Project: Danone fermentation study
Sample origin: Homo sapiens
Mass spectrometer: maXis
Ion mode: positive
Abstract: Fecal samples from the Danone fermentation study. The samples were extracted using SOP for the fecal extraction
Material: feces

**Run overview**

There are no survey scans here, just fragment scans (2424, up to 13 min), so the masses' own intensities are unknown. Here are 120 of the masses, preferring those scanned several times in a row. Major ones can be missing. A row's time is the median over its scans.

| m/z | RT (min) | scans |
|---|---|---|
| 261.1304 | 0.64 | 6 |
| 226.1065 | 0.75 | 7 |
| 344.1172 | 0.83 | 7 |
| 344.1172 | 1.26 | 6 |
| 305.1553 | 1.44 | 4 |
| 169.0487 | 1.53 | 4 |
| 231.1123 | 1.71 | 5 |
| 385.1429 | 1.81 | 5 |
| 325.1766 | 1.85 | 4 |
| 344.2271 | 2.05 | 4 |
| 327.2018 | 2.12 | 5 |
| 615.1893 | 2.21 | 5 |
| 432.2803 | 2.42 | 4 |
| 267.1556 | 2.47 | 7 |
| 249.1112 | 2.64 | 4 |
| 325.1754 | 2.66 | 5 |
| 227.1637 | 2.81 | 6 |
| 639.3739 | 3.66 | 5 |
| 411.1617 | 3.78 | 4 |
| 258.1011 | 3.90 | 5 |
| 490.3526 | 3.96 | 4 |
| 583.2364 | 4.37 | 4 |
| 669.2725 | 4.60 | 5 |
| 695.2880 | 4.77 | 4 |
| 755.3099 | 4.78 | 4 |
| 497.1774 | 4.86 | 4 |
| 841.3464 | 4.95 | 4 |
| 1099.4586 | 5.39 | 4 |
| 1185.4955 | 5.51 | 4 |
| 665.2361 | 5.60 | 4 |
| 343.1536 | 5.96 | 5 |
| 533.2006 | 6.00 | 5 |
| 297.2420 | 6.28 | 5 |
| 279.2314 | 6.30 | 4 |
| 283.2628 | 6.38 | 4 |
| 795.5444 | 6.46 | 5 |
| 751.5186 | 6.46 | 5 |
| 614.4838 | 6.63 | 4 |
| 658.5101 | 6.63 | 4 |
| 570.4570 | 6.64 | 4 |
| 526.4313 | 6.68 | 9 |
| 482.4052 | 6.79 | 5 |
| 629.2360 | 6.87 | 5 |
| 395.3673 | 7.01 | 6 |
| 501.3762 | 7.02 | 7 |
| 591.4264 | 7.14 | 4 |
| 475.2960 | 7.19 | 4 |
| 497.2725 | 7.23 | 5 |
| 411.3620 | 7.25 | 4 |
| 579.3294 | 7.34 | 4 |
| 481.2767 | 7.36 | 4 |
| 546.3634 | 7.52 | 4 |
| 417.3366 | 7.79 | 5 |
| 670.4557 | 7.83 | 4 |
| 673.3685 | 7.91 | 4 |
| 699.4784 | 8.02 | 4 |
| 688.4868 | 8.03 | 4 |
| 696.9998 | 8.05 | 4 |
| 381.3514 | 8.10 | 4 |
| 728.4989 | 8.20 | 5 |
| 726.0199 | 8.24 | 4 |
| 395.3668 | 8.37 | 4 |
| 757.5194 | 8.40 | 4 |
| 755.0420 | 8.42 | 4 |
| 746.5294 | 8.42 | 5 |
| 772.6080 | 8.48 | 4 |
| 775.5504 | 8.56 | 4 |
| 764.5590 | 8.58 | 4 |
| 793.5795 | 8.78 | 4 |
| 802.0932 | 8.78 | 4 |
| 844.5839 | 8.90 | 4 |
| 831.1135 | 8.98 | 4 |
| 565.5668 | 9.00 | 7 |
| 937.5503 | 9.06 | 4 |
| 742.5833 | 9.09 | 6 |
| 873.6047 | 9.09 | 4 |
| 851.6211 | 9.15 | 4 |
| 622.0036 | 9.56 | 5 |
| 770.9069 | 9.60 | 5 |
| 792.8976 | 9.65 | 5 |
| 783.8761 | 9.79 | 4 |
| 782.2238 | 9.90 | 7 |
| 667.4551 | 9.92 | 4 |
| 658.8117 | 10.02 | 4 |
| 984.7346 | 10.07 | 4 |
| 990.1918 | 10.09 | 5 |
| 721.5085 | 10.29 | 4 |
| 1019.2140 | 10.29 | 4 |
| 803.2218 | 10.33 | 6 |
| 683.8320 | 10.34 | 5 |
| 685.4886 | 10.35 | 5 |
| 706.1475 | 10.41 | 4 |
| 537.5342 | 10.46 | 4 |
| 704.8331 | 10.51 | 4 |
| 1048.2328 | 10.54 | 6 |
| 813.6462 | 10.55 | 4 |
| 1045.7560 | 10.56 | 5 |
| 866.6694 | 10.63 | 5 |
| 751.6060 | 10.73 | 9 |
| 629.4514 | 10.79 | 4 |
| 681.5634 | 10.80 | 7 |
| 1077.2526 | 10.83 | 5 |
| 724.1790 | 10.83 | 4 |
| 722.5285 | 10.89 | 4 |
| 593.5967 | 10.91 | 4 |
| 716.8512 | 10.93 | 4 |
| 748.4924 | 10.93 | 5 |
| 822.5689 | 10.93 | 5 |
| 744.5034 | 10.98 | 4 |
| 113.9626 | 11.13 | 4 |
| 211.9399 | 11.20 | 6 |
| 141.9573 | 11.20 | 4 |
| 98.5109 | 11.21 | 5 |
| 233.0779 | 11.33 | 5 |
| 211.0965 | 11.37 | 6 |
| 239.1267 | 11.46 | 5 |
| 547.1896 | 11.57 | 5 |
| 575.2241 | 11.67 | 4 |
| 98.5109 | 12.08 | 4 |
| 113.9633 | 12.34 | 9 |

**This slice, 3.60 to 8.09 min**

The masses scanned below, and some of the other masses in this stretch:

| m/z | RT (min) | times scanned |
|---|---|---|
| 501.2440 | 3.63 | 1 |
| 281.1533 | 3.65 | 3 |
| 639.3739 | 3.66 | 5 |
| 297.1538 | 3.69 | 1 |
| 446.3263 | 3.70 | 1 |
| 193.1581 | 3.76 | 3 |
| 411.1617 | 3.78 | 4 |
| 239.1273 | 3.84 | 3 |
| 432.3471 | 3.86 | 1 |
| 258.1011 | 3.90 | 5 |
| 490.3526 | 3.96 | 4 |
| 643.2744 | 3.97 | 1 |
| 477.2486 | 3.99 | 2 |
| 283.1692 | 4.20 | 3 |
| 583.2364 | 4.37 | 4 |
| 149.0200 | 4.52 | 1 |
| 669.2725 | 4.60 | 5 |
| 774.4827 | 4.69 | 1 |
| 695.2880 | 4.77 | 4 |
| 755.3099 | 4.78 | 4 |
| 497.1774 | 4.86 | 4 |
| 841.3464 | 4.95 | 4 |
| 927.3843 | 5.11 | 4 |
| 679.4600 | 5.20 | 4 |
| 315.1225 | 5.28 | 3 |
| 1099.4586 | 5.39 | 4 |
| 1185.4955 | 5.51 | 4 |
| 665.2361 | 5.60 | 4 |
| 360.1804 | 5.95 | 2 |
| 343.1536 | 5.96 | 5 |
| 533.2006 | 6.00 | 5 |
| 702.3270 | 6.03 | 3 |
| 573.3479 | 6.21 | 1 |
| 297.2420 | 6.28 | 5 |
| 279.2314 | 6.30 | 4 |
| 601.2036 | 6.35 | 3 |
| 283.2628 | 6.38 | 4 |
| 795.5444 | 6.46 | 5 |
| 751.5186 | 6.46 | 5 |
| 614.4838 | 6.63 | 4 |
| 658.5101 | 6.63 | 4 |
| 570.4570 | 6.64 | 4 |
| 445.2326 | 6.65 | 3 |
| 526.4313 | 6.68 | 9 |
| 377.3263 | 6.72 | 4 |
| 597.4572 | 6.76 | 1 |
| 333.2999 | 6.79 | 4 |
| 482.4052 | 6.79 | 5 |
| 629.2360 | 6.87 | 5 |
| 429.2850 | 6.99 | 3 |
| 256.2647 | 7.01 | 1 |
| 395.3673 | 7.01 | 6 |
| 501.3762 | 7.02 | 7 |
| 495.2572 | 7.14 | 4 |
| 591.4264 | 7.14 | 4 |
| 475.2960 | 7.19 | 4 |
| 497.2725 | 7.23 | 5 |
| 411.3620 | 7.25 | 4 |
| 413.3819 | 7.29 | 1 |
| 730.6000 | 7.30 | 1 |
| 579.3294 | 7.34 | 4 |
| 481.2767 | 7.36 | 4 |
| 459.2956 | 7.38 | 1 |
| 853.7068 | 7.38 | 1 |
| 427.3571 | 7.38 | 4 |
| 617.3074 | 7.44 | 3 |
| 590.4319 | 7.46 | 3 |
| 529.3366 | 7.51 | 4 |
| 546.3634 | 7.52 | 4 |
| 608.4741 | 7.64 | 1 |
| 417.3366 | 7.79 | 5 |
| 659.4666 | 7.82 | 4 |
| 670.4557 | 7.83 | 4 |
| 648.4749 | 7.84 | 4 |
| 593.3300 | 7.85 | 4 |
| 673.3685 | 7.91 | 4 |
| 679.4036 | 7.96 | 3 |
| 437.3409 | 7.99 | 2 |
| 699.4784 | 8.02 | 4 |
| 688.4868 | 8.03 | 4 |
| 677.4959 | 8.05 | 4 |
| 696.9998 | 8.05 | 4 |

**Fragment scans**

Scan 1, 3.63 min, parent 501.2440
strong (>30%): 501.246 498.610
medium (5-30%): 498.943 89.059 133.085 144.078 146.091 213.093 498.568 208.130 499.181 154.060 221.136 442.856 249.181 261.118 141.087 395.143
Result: Ion formula probably C26H38NaO8+. Another ion of the same compound would help confirm this.

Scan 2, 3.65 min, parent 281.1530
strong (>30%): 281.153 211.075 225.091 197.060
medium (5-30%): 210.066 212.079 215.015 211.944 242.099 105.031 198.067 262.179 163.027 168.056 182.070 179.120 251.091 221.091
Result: Ion formula C19H21O2+; adduct and structure open.
Peak assignments: 281.153: C19H21O2+ precursor | 225.091: C15H13O2+ | 211.075: C14H11O2+ | 210.066: C14H10O2+• | 198.067: C13H10O2+• | 197.060: C13H9O2+
Structure candidates for C19H20O2 [M+H]+, most likely first: 0.47 4-O-Methylhonokiol, C=CCc1ccc(O)c(-c2ccc(OC)c(CC=C)c2)c1 | 0.09 4-(4-methoxy-2-prop-2-enylphenyl)-2-prop-2-enylphenol, C=CCc1cc(-c2ccc(OC)cc2CC=C)ccc1O | 0.04 [1,1'-Biphenyl]-4-ol, 2'-methoxy-3,5'-di-2-propenyl-, C=CCc1ccc(OC)c(-c2ccc(O)c(CC=C)c2)c1 | 0.40 something else

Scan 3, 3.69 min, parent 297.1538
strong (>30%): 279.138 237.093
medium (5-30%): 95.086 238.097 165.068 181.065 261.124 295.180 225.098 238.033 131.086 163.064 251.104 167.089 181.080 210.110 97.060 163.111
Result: Small ions: 131.086 C10H11+, 95.086 C7H11+. Formula: undetermined. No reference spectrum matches.

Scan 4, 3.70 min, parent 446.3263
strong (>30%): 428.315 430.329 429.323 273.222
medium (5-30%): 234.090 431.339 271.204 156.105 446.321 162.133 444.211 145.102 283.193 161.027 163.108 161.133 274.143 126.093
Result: Ion formula C27H44NO4+; adduct and structure open. Likely class: Steroids and steroid derivatives.
Peak assignments: 446.321: C27H44NO4+ precursor | 429.323: C27H43NO3+• | 428.315: C27H42NO3+ | 283.193: C19H25NO+• | 274.143: C16H20NO3+ | 273.222: C19H29O+ | 271.204: C19H27O+ | 161.133: C12H17+ | 145.102: C11H13+

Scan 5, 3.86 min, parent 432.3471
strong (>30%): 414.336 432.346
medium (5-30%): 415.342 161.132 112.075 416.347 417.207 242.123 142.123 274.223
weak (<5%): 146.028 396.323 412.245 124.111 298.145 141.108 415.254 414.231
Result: Ion C27H46NO3+, likely [M+H]+ of C27H45NO3; structure open. Likely class: Steroids and steroid derivatives.
Peak assignments: 432.346: C27H46NO3+ precursor | 415.342: C27H45NO2+• | 414.336: C27H44NO2+ | 161.132: C12H17+ | 142.123: C8H16NO+ | 124.111: C8H14N+ | 112.075: C6H10NO+
Structure candidates for C27H45NO3 [M+H]+, most likely first: 0.35 CC1CNC2C(C)C3C(CC4C5CCC6CC(O)CCC6(C)C5CCC43C)OC2(O)C1 | 0.06 CC1CNC2(CC1O)OC1CC3C4CCC5CC(O)CCC5(C)C4CCC3(C)C1C2C | 0.03 Peimine, CC1CCC2N(C1)CC1C3CC4C(CC(O)C5CC(O)CCC54C)C3CCC1C2(C)O | 0.56 something else

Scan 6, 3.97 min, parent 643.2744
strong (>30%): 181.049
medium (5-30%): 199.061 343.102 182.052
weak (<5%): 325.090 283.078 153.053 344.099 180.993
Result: Ion formula C34H43O12+; adduct and structure open. Likely class: Tannins.
Peak assignments: 343.102: C15H19O9+ | 325.090: C15H17O8+ | 199.061: C9H11O5+ | 181.049: C9H9O4+

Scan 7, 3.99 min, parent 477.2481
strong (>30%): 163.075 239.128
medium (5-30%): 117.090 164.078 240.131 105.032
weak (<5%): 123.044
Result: Ion formula C26H37O8+; adduct and structure open.
Peak assignments: 239.128: C13H19O4+ | 163.075: C10H11O2+

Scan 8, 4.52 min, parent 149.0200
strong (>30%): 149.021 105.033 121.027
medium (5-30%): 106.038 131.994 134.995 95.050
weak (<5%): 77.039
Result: Precursor loses NH3 to 131.994. Small ions: 77.039 C6H5+. Formula: undetermined. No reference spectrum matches.

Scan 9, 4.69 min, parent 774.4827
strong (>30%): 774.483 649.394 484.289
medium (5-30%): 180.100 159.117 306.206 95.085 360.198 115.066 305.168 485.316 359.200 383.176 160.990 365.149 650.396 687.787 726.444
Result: Small ions: 159.117 C12H15+, 95.085 C7H11+. Formula: undetermined. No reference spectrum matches.

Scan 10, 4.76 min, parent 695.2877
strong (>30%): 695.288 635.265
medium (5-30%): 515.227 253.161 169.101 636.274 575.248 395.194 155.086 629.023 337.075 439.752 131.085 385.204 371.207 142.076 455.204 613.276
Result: Ion formula C32H48NaO15+; adduct and structure open.
Peak assignments: 695.288: C32H48NaO15+ precursor | 635.265: C30H44NaO13+ | 515.227: C26H36NaO9+ | 455.204: C24H32NaO7+ | 371.207: C19H31O7+ | 169.101: C13H13+ | 131.085: C10H11+

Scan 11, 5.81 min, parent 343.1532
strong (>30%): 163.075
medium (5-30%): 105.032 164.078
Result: [M+H]+ of C20H22O5; probably Di(propylene glycol) dibenzoate, CC(COCC(C)OC(=O)c1ccccc1)OC(=O)c1ccccc1 or a near isomer. Likely class: Benzene and substituted derivatives.
Peak assignments: 163.075: C10H11O2+
Structure candidates for C20H22O5 [M+H]+, most likely first: 0.34 Di(propylene glycol) dibenzoate, CC(COCC(C)OC(=O)c1ccccc1)OC(=O)c1ccccc1 | 0.11 2-(2-benzoyloxypropoxy)propyl benzoate, CC(COC(=O)c1ccccc1)OCC(C)OC(=O)c1ccccc1 | 0.10 3-(3-benzoyloxypropoxy)propyl benzoate, O=C(OCCCOCCCOC(=O)c1ccccc1)c1ccccc1 | 0.09 2-(1-benzoyloxypropan-2-yloxy)propyl benzoate, CC(COC(=O)c1ccccc1)OC(C)COC(=O)c1ccccc1 | 0.36 something else

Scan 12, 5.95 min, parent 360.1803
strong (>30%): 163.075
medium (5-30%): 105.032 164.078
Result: Appears at about the same time as scan 11, and together they fit one molecule, C20H22O5, as [M+H]+ there and [M+NH4]+ here. So this ion is probably C20H26NO5+.
Peak assignments: 163.075: C10H11O2+ | 105.032: C7H5O+

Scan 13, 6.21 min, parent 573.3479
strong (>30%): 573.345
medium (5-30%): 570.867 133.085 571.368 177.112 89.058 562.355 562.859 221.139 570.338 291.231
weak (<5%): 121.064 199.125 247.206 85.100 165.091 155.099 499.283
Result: Formula: undetermined. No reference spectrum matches.

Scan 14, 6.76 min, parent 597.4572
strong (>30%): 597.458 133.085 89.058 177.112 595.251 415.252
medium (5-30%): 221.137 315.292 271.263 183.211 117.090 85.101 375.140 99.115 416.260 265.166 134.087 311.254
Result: Ion C31H65O10+, likely [M+H]+ of C31H64O10; structure open. Likely class: Organooxygen compounds.
Peak assignments: 597.458: C31H65O10+ precursor | 415.252: C18H39O10+ | 271.263: C17H35O2+ | 221.137: C10H21O5+ | 183.211: C13H27+ | 177.112: C8H17O4+ | 133.085: C6H13O3+ | 117.090: C6H13O2+ | 85.101: C6H13+
Structure candidates for C31H64O10 [M+H]+, most likely first: 0.26 CCCCCCCCCCCCCOCCOCCOCCOCCOCCOCCOCCOCCOCCO | 0.04 CC(C)CCCCCCCCCCOCCOCCOCCOCCOCCOCCOCCOCCOCCO | 0.03 CCCCCCCCCCC(C)COCCOCCOCCOCCOCCOCCOCCOCCOCCO | 0.67 something else

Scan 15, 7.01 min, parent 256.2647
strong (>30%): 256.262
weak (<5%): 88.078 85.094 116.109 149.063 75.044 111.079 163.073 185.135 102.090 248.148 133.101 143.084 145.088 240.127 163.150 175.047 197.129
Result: Ion formula C16H34NO+; adduct and structure open. This scan alone may not settle the call.

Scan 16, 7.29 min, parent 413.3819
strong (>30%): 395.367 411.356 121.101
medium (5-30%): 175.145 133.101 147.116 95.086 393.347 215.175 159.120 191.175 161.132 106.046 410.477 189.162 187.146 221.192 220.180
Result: Small ions: 161.132 C12H17+, 147.116 C11H15+, 133.101 C10H13+, 121.101 C9H13+, 95.086 C7H11+. Formula: undetermined. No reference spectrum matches.

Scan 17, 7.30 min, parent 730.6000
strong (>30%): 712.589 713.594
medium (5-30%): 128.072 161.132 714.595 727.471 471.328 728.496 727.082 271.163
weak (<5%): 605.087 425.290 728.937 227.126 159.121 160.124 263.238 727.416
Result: Precursor loses H2O to 712.589. Small ions: 161.132 C12H17+. Formula: undetermined. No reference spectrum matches.

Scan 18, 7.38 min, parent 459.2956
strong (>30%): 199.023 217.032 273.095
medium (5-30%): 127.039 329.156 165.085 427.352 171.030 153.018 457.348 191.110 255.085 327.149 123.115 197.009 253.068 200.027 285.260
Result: Ion formula C24H43O8+; adduct and structure open. Likely class: Carboxylic acids and derivatives.
Peak assignments: 273.095: C12H17O7+ | 199.023: C8H7O6+ | 197.009: C8H5O6+ | 153.018: C7H5O4+ | 127.039: C6H7O3+
Structure candidates for C24H42O8 [M+H]+, most likely first: 0.14 tetratert-butyl butane-1,2,3,4-tetracarboxylate, CC(C)(C)OC(=O)CC(C(=O)OC(C)(C)C)C(CC(=O)OC(C)(C)C)C(=O)OC(C)(C)C | 0.11 tetratert-butyl butane-1,1,4,4-tetracarboxylate, CC(C)(C)OC(=O)C(CCC(C(=O)OC(C)(C)C)C(=O)OC(C)(C)C)C(=O)OC(C)(C)C | 0.08 tetrakis(2-methylpropyl) butane-1,2,3,4-tetracarboxylate, CC(C)COC(=O)CC(C(=O)OCC(C)C)C(CC(=O)OCC(C)C)C(=O)OCC(C)C | 0.04 tetrabutyl butane-1,2,3,4-tetracarboxylate, CCCCOC(=O)CC(C(=O)OCCCC)C(CC(=O)OCCCC)C(=O)OCCCC | 0.04 tetrabutan-2-yl butane-1,2,3,4-tetracarboxylate, CCC(C)OC(=O)CC(C(=O)OC(C)CC)C(CC(=O)OC(C)CC)C(=O)OC(C)CC | 0.59 something else

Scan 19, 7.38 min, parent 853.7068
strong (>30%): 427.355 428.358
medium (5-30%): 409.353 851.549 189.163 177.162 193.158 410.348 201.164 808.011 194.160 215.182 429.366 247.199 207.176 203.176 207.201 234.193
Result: Ion formula C58H93O4+; adduct and structure open.
Peak assignments: 427.355: C29H47O2+ | 201.164: C15H21+ | 193.158: C13H21O+ | 189.163: C14H21+

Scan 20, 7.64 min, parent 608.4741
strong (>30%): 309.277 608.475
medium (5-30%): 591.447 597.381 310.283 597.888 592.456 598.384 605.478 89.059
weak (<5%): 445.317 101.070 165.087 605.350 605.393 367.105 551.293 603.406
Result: Ion C32H66NO9+, likely [M+NH4]+ of C32H62O9; structure open. Likely class: Fatty Acyls.
Peak assignments: 608.475: C32H66NO9+ precursor | 591.447: C32H63O9+ | 309.277: C20H37O2+
Structure candidates for C32H62O9 [M+NH4]+, most likely first: 0.18 CCCCCCCCC=CCCCCCCCC(=O)OCCOCCOCCOCCOCCOCCOCCO (in silico) | 0.82 something else

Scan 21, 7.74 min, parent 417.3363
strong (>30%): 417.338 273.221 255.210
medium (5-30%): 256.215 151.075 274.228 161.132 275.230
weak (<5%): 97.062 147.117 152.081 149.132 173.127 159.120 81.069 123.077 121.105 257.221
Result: Formula C27H44O3, ion [M+H]+. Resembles Tigogenin (C1OC2(CCC1C)OC1CC3C4CCC5CC(O)CCC5(C)C4CCC3(C)C1C2C) but not peak for peak; possibly an isomer.
Peak assignments: 417.338: C27H45O3+ precursor | 273.221: C19H29O+ | 255.210: C19H27+ | 161.132: C12H17+ | 147.117: C11H15+ | 81.069: C6H9+

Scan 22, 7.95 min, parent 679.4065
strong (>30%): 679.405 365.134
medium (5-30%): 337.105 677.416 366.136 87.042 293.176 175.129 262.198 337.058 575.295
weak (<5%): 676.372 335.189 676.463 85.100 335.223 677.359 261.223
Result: Ion formula probably C37H59O11+. This scan alone may not settle the call.

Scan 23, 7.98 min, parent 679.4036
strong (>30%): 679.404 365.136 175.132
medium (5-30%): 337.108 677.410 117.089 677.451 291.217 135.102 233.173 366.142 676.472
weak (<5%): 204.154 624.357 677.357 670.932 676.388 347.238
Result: Ion formula probably C37H59O11+. This scan alone may not settle the call.

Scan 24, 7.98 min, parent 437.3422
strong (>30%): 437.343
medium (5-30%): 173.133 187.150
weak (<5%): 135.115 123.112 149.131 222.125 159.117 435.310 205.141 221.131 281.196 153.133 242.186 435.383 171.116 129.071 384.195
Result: Ion formula probably C30H45O2+.

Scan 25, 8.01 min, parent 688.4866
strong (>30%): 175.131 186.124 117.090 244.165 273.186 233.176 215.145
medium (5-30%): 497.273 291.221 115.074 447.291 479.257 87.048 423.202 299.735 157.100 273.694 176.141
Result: Small ions: 157.100 C12H13+. Formula: undetermined. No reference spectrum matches.

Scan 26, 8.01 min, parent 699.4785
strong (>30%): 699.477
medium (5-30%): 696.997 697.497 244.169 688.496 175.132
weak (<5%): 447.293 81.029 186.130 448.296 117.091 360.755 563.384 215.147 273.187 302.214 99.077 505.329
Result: Ion formula probably C40H68NaO8+. Another ion of the same compound would help confirm this.

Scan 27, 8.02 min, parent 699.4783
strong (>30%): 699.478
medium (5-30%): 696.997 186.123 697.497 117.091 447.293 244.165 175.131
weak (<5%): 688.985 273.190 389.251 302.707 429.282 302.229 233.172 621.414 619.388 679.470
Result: Ion formula probably C40H68NaO8+. Another ion of the same compound would help confirm this.

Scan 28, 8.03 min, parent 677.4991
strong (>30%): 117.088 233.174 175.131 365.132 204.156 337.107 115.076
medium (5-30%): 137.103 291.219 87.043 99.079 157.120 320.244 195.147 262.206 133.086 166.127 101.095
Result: Ion formula probably C40H69O8+. This scan alone may not settle the call.

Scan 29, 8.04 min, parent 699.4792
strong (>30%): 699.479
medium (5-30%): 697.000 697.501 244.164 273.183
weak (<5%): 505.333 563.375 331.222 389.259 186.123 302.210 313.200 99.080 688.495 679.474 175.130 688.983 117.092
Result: Ion formula probably C40H68NaO8+. Another ion of the same compound would help confirm this.

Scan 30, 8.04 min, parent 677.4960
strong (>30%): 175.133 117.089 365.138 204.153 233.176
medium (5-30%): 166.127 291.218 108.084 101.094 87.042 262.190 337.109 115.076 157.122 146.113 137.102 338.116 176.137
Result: Ion formula probably C40H69O8+. This scan alone may not settle the call.

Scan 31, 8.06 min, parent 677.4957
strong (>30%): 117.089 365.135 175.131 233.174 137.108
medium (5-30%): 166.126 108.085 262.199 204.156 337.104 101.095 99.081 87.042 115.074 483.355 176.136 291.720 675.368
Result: Ion formula probably C40H69O8+. This scan alone may not settle the call.

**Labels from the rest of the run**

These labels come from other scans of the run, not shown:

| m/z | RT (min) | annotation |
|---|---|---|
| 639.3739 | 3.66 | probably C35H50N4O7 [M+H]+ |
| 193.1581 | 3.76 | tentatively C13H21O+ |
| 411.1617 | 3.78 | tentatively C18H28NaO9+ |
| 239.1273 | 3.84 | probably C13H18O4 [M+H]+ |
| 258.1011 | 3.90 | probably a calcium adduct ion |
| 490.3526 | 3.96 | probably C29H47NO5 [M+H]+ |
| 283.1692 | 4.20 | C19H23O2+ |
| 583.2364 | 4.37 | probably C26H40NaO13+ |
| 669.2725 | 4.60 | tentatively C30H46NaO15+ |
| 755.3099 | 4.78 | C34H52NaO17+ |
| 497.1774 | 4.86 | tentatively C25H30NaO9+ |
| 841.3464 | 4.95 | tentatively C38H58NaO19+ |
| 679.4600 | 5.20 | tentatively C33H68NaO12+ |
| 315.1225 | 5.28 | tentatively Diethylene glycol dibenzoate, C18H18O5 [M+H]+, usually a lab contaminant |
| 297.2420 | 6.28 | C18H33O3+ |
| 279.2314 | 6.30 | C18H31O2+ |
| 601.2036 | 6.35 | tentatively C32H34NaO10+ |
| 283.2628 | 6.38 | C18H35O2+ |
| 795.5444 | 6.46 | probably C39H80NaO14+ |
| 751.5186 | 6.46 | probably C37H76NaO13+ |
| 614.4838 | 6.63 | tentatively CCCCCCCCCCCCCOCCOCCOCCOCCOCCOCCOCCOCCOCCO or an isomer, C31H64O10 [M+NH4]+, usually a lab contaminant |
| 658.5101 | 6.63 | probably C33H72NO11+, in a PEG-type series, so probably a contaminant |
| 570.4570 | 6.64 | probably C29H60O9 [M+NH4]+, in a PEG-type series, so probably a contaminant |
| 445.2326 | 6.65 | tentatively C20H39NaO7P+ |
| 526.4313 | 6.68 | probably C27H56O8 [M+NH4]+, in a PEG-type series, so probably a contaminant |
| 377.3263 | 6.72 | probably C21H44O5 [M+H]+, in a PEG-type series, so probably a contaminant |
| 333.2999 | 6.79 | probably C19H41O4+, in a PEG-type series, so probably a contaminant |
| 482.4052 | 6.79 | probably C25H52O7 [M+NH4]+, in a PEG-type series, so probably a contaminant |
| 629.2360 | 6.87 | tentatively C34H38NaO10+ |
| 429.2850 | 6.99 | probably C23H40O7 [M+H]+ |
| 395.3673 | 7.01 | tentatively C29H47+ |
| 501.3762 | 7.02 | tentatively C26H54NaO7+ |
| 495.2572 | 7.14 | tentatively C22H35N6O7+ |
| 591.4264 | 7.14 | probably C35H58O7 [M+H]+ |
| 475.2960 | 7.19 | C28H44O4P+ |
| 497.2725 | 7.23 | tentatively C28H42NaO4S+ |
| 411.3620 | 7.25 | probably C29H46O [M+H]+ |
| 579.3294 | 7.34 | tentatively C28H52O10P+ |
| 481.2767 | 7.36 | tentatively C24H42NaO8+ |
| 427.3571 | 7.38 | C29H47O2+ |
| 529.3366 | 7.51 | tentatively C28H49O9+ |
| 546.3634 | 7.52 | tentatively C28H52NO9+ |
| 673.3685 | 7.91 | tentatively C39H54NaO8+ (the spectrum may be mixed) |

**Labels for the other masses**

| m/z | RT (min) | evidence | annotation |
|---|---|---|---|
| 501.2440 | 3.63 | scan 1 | tentatively C26H38NaO8+ |
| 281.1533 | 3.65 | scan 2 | C19H21O2+ |
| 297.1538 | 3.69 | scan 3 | unlabelled |
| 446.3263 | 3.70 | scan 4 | C27H44NO4+ |
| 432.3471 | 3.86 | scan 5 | probably C27H45NO3 [M+H]+ |
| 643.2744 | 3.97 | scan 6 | C34H43O12+ |
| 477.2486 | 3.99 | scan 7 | C26H37O8+ |
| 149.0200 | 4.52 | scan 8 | unlabelled |
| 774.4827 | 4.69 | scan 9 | unlabelled |
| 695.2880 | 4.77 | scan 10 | C32H48NaO15+ |
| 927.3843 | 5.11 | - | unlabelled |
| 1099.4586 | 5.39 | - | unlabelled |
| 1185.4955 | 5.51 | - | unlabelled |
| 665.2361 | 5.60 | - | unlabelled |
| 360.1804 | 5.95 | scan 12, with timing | probably [M+NH4]+ of the molecule that gives 343.1536 (likely Di(propylene glycol) dibenzoate or an isomer), usually a lab contaminant |
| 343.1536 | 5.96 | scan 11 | likely Di(propylene glycol) dibenzoate or an isomer, C20H22O5 [M+H]+, usually a lab contaminant |
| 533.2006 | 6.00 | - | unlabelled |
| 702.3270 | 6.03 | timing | probably [2M+NH4]+ of the molecule that gives 343.1536 (likely Di(propylene glycol) dibenzoate or an isomer), usually a lab contaminant |
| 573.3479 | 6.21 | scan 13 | unlabelled |
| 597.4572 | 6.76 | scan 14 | probably C31H64O10 [M+H]+, in a PEG-type series, so probably a contaminant |
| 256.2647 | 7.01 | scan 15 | probably C16H34NO+ |
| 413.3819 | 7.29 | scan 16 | unlabelled |
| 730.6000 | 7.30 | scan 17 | unlabelled |
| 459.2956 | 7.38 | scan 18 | C24H43O8+ |
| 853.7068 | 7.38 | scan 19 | C58H93O4+ |
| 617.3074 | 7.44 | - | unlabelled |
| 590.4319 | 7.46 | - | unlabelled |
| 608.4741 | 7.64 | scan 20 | probably C32H62O9 [M+NH4]+ |
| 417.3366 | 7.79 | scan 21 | tentatively Tigogenin or an isomer, C27H44O3 [M+H]+ |
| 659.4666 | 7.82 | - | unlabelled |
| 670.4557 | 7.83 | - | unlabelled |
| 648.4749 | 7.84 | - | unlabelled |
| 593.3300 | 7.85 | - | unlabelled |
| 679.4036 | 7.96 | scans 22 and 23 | tentatively C37H59O11+ |
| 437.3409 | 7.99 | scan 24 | tentatively C30H45O2+ |
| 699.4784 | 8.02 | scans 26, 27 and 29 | tentatively C40H68NaO8+ |
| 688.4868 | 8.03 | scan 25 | unlabelled |
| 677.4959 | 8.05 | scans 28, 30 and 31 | tentatively C40H69O8+ |
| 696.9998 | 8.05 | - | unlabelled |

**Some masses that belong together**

- At 5.96 min, 3 masses probably come from one molecule, likely Di(propylene glycol) dibenzoate or an isomer (C20H22O5), usually a lab contaminant: 343.1536 [M+H]+, 360.1804 [M+NH4]+ and 702.3270 [2M+NH4]+.